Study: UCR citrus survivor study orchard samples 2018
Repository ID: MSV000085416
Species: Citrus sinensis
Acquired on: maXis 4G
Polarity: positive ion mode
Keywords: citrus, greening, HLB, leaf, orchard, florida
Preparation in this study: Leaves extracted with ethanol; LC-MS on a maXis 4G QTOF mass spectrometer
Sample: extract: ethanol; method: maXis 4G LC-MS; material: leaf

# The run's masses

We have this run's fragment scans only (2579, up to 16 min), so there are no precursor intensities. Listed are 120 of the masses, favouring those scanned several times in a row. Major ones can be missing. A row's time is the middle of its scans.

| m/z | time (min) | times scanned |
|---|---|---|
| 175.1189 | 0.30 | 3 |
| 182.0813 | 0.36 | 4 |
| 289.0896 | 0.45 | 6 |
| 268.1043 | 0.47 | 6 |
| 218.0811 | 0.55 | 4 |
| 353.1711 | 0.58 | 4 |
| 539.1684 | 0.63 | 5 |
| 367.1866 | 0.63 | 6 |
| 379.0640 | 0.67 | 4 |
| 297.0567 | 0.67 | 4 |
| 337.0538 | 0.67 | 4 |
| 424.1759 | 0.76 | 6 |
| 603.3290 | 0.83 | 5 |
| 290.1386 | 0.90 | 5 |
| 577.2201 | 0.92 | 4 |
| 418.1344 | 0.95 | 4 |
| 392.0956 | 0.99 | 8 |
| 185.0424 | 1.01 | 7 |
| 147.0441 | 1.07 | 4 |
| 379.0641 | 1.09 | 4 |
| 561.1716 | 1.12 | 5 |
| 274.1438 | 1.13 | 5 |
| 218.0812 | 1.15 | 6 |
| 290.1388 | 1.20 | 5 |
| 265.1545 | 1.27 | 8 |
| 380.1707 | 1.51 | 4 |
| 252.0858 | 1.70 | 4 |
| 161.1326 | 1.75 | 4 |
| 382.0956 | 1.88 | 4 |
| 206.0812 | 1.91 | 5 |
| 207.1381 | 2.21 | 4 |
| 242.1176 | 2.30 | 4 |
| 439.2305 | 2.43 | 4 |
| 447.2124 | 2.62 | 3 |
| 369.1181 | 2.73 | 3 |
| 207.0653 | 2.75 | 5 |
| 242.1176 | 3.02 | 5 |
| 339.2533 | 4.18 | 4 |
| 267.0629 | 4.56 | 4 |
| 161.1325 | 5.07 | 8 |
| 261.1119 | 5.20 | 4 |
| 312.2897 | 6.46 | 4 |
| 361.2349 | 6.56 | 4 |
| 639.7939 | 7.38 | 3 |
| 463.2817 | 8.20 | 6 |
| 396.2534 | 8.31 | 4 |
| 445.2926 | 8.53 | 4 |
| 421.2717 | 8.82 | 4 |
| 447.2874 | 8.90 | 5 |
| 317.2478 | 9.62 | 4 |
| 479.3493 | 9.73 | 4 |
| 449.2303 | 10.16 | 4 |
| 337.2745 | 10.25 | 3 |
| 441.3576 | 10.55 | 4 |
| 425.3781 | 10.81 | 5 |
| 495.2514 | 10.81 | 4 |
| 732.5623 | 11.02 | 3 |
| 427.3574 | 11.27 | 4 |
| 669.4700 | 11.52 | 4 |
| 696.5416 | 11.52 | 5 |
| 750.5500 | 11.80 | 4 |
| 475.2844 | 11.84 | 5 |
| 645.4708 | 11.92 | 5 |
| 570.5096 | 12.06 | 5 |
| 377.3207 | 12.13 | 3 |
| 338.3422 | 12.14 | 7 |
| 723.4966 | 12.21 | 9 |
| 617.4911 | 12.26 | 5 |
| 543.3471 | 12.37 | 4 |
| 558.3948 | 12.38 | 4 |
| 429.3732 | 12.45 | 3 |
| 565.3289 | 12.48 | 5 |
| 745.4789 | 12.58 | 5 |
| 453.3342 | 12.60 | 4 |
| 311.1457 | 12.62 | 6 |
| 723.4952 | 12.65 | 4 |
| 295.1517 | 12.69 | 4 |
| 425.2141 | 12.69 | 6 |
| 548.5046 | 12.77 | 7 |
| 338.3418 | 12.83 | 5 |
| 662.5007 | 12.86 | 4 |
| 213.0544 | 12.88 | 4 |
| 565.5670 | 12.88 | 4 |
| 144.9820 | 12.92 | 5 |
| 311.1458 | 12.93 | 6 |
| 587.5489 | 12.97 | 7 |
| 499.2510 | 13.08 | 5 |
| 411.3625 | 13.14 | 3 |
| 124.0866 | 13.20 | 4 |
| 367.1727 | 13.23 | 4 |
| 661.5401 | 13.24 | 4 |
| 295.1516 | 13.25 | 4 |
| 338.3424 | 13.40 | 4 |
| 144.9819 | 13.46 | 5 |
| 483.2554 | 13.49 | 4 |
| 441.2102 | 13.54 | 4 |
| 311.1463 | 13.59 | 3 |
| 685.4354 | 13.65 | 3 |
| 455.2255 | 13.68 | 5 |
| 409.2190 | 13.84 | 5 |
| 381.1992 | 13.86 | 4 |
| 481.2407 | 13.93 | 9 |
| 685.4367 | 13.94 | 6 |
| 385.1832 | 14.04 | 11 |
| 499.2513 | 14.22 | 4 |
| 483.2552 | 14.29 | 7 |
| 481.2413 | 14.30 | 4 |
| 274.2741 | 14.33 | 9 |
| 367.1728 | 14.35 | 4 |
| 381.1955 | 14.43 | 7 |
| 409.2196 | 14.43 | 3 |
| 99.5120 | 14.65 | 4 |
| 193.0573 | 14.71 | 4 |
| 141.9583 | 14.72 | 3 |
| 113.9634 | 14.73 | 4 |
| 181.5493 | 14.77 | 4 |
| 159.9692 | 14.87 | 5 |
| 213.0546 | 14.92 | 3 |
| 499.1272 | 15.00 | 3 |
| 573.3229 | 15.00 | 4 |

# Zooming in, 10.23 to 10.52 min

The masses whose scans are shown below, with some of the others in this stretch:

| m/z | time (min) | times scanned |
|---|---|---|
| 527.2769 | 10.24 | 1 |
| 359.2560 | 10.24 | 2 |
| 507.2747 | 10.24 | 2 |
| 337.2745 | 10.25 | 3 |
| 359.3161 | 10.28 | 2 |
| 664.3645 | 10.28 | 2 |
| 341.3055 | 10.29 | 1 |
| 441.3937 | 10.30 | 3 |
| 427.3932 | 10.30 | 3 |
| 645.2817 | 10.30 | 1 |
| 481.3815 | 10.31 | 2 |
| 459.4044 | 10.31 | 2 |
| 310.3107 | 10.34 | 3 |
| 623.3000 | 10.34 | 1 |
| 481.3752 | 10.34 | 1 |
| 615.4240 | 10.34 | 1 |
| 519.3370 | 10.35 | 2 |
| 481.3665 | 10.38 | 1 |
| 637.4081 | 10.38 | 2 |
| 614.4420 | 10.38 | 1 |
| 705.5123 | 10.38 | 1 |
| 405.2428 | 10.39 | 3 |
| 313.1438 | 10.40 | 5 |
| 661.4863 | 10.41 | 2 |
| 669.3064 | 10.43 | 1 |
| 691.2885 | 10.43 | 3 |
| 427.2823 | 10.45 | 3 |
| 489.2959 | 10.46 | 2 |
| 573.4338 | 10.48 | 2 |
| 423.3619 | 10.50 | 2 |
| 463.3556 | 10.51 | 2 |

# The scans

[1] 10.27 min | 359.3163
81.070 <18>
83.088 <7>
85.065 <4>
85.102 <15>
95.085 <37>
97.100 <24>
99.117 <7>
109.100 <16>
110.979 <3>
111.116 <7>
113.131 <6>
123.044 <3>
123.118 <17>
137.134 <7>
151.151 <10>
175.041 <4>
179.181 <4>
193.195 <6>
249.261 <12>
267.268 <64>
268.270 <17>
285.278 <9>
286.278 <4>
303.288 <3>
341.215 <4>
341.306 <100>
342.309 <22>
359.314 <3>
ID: Ion formula C21H43O4+; adduct and structure open. This scan alone may not settle the call. (p = 0.98).
Peak formulas, by exact mass: 359.314 precursor; 341.306 C21H41O3+; 285.278 C18H37O2+; 267.268 C18H35O+; 193.195 C14H25+; 109.100 C8H13+; 99.117 C7H15+; 95.085 C7H11+; 81.070 C6H9+

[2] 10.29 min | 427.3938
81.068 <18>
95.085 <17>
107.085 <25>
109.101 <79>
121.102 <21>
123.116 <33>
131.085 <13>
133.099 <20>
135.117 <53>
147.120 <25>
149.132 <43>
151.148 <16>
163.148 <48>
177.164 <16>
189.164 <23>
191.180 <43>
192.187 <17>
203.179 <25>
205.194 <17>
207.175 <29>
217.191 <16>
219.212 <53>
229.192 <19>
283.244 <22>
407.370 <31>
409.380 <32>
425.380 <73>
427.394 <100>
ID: Ion C30H51O+, likely [M+H]+ of C30H50O; structure open. This scan alone may not settle the call. (p = 0.89).
Peak formulas, by exact mass: 427.394 precursor; 207.175 C14H23O+; 205.194 C15H25+; 203.179 C15H23+; 191.180 C14H23+; 189.164 C14H21+; 177.164 C13H21+; 163.148 C12H19+; 151.148 C11H19+; 149.132 C11H17+; 135.117 C10H15+; 131.085 C10H11+; 109.101 C8H13+; 107.085 C8H11+; 95.085 C7H11+

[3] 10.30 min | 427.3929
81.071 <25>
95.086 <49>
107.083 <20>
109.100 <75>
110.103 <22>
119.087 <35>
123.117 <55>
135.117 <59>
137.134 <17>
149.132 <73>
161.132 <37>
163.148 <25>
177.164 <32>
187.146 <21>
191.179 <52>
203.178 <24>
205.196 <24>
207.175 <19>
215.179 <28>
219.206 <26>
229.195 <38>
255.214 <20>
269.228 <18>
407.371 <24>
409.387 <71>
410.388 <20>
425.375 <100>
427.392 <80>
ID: Ion C30H51O+, likely [M+H]+ of C30H50O; structure open. (p = 0.93).
Peak formulas, by exact mass: 427.392 precursor; 229.195 C17H25+; 215.179 C16H23+; 207.175 C14H23O+; 191.179 C14H23+; 177.164 C13H21+; 163.148 C12H19+; 161.132 C12H17+; 149.132 C11H17+; 135.117 C10H15+; 123.117 C9H15+; 109.100 C8H13+; 95.086 C7H11+

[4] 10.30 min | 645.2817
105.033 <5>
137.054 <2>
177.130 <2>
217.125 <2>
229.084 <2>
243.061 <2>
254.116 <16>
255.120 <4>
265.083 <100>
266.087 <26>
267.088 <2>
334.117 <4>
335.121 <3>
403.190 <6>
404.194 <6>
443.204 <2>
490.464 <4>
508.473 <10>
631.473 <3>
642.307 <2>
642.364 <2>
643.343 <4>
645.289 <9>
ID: Tentative composition C39H42NaO7+. This ion alone may not settle the call. (p = 0.76).
Peak formulas, by exact mass: 645.289 precursor; 265.083 C15H14NaO3+; 105.033 C7H5O+

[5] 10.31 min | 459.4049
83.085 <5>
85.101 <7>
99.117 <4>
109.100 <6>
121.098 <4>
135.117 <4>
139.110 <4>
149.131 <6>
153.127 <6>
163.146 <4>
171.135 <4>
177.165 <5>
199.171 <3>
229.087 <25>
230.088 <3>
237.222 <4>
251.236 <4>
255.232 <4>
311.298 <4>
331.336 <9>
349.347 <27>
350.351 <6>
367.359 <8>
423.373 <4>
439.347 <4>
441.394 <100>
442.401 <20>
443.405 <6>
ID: Tentatively the lipid MG 24:0;O (C27H54O5, [M+H]+). (p = 0.52).
Peak formulas, by exact mass: 441.394 C27H53O4+; 349.347 C24H45O+; 331.336 C24H43+; 153.127 C10H17O+; 135.117 C10H15+; 99.117 C7H15+; 85.101 C6H13+; 83.085 C6H11+

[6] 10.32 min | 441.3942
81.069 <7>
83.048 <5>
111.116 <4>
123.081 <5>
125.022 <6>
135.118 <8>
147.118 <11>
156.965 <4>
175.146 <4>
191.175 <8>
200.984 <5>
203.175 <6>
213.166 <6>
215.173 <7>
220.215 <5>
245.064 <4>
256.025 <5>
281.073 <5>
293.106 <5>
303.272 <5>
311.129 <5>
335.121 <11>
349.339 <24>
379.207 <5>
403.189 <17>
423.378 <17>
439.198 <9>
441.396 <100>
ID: Tentative composition C27H53O4+. This scan alone may not settle the call.

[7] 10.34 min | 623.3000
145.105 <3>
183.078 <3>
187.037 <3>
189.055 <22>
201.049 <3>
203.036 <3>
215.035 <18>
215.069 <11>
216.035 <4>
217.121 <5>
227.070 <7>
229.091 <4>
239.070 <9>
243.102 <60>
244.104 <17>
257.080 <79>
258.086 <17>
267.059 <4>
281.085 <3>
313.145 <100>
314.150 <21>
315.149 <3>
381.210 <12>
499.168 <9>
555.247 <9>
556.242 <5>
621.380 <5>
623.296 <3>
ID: Tentative composition C39H43O7+. (p = 0.79).
Peak formulas, by exact mass: 623.296 precursor; 313.145 C19H21O4+; 257.080 C15H13O4+; 243.102 C15H15O3+; 239.070 C15H11O3+; 227.070 C14H11O3+; 217.121 C14H17O2+; 215.069 C13H11O3+; 215.035 C12H7O4+; 189.055 C11H9O3+

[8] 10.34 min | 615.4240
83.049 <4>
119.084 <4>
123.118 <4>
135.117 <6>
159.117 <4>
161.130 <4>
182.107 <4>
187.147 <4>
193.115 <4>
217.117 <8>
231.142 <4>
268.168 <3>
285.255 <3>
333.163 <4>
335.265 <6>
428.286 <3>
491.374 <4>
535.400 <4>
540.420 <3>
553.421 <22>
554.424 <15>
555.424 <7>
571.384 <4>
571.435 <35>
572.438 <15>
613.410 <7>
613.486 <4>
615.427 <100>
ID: Mass differences fit CO2 to 571.435. Fragments with one fitting formula: 159.117 C12H15+, 135.117 C10H15+, 123.118 C9H15+, 83.049 C5H7O+. No confident formula. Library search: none.

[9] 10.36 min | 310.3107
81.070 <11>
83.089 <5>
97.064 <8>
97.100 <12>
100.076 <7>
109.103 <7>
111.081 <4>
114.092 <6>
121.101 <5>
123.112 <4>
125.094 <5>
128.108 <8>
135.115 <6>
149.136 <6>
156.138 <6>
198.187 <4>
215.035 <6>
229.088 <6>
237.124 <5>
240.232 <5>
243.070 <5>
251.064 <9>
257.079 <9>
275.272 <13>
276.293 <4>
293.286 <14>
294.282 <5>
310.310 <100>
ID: Tentative composition C20H40NO+.

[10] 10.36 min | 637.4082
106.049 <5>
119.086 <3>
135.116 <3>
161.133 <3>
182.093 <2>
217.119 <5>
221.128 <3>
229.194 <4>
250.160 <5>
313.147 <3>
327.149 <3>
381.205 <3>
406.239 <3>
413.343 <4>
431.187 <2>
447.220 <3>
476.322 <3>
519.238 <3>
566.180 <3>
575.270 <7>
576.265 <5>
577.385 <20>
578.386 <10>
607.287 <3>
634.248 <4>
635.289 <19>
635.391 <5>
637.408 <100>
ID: Tentative composition C37H58NaO7+.

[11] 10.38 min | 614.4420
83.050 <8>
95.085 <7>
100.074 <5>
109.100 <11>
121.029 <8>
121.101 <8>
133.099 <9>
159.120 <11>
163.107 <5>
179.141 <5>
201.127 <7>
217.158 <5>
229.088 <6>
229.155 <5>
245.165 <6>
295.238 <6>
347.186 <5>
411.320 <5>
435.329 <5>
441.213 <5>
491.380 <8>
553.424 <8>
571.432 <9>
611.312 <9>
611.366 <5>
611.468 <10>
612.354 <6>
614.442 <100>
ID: Tentative composition C37H60NO6+. This scan alone may not settle the call.

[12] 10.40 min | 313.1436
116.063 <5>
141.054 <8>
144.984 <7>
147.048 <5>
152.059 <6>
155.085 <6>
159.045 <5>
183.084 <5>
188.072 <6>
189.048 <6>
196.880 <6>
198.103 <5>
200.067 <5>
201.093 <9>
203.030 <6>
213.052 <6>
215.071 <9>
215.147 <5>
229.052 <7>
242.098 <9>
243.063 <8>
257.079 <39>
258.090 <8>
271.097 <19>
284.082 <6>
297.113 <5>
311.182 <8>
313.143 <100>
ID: Ion formula C19H21O4+; adduct and structure open. May be an in-source fragment.

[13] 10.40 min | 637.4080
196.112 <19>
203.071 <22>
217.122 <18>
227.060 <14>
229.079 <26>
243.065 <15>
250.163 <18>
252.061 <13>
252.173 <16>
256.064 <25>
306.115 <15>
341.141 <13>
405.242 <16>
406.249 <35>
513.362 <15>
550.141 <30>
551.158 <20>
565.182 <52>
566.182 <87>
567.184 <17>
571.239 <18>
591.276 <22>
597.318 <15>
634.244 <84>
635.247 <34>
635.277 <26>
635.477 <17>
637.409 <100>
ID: Tentative composition C37H58NaO7+. This scan alone may not settle the call. Some main peaks are unassigned, so the spectrum may be mixed.

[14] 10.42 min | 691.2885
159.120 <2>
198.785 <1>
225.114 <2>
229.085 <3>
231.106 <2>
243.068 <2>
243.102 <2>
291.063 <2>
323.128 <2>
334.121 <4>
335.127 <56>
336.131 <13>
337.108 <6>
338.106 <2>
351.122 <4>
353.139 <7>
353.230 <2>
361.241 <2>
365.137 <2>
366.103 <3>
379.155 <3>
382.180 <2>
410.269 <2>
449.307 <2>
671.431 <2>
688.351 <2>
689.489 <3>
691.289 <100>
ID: Tentative composition C40H44NaO9+. This ion alone may not settle the call. (p = 0.73).
Peak formulas, by exact mass: 691.289 precursor; 379.155 C23H23O5+; 353.139 C21H21O5+; 351.122 C21H19O5+; 337.108 C20H17O5+; 335.127 C21H19O4+; 291.063 C16H12NaO4+; 229.085 C14H13O3+

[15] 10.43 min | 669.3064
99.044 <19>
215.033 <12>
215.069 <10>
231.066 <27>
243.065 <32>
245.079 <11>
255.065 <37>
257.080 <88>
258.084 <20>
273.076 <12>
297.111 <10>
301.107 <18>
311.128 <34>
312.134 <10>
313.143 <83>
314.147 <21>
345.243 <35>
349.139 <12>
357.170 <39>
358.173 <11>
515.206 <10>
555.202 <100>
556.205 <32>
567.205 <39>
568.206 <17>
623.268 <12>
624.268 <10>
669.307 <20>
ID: Tentative composition C40H45O9+. (p = 0.63).
Peak formulas, by exact mass: 669.307 precursor; 555.202 C33H31O8+; 515.206 C31H31O7+; 357.170 C21H25O5+; 345.243 C22H33O3+; 313.143 C19H21O4+; 311.128 C19H19O4+; 301.107 C17H17O5+; 297.111 C18H17O4+; 273.076 C15H13O5+; 257.080 C15H13O4+; 255.065 C15H11O4+; 243.065 C14H11O4+; 231.066 C13H11O4+; 215.033 C12H7O4+; 99.044 C5H7O2+

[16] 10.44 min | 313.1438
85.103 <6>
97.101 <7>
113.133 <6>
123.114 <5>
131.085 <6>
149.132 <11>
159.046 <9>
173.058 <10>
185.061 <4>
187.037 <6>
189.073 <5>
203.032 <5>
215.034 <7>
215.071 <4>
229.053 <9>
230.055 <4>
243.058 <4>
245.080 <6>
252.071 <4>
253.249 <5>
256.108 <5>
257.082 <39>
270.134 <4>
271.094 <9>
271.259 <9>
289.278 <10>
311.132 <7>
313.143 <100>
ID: Ion formula C19H21O4+; adduct and structure open. May be an in-source fragment.

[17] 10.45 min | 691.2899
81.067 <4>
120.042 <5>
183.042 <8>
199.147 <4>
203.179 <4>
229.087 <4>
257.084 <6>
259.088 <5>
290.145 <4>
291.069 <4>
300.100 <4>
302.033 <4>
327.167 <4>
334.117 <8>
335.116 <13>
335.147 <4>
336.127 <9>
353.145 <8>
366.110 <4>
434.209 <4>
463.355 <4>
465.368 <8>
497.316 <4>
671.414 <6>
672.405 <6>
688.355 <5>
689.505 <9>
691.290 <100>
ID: No confident formula. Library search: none.

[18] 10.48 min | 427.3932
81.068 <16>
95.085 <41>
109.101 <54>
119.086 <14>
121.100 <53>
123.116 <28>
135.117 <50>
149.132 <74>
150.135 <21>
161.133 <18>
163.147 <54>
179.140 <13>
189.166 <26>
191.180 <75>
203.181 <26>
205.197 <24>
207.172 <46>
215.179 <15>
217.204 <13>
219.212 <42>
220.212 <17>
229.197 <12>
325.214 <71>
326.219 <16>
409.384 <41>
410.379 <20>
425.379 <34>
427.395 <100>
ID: Ion formula C30H51O+; adduct and structure open. This scan alone may not settle the call.

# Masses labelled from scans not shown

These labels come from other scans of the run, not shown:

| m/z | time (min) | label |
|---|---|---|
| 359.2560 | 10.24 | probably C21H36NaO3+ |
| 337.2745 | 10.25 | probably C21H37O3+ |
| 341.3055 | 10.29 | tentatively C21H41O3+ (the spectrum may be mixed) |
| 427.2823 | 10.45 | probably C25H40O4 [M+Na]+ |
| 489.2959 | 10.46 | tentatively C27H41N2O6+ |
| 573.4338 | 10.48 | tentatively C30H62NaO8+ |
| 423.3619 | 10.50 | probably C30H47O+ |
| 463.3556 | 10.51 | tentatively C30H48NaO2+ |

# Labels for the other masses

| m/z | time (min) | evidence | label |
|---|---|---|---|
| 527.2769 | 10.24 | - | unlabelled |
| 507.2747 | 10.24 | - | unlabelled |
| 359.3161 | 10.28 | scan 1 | probably C21H43O4+ |
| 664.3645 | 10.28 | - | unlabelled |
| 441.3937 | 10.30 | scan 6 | tentatively C27H53O4+ |
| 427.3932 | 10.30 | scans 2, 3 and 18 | probably C30H50O [M+H]+ |
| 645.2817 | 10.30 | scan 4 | tentatively C39H42NaO7+ |
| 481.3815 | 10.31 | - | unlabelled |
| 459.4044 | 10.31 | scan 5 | tentatively MG 24:0;O, C27H54O5 [M+H]+ |
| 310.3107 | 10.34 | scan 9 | tentatively C20H40NO+ |
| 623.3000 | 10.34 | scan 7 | tentatively C39H43O7+ |
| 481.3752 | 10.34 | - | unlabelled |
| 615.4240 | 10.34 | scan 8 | unlabelled |
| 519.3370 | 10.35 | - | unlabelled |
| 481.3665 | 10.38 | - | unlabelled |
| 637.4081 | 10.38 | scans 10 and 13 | tentatively C37H58NaO7+ |
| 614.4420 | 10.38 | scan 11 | tentatively C37H60NO6+ |
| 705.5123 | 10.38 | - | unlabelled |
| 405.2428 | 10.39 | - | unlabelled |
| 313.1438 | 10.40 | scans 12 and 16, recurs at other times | probably C19H21O4+ (perhaps background, or a peak's tail) |
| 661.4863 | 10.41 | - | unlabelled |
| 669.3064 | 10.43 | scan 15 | tentatively C40H45O9+ |
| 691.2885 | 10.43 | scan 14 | tentatively C40H44NaO9+ |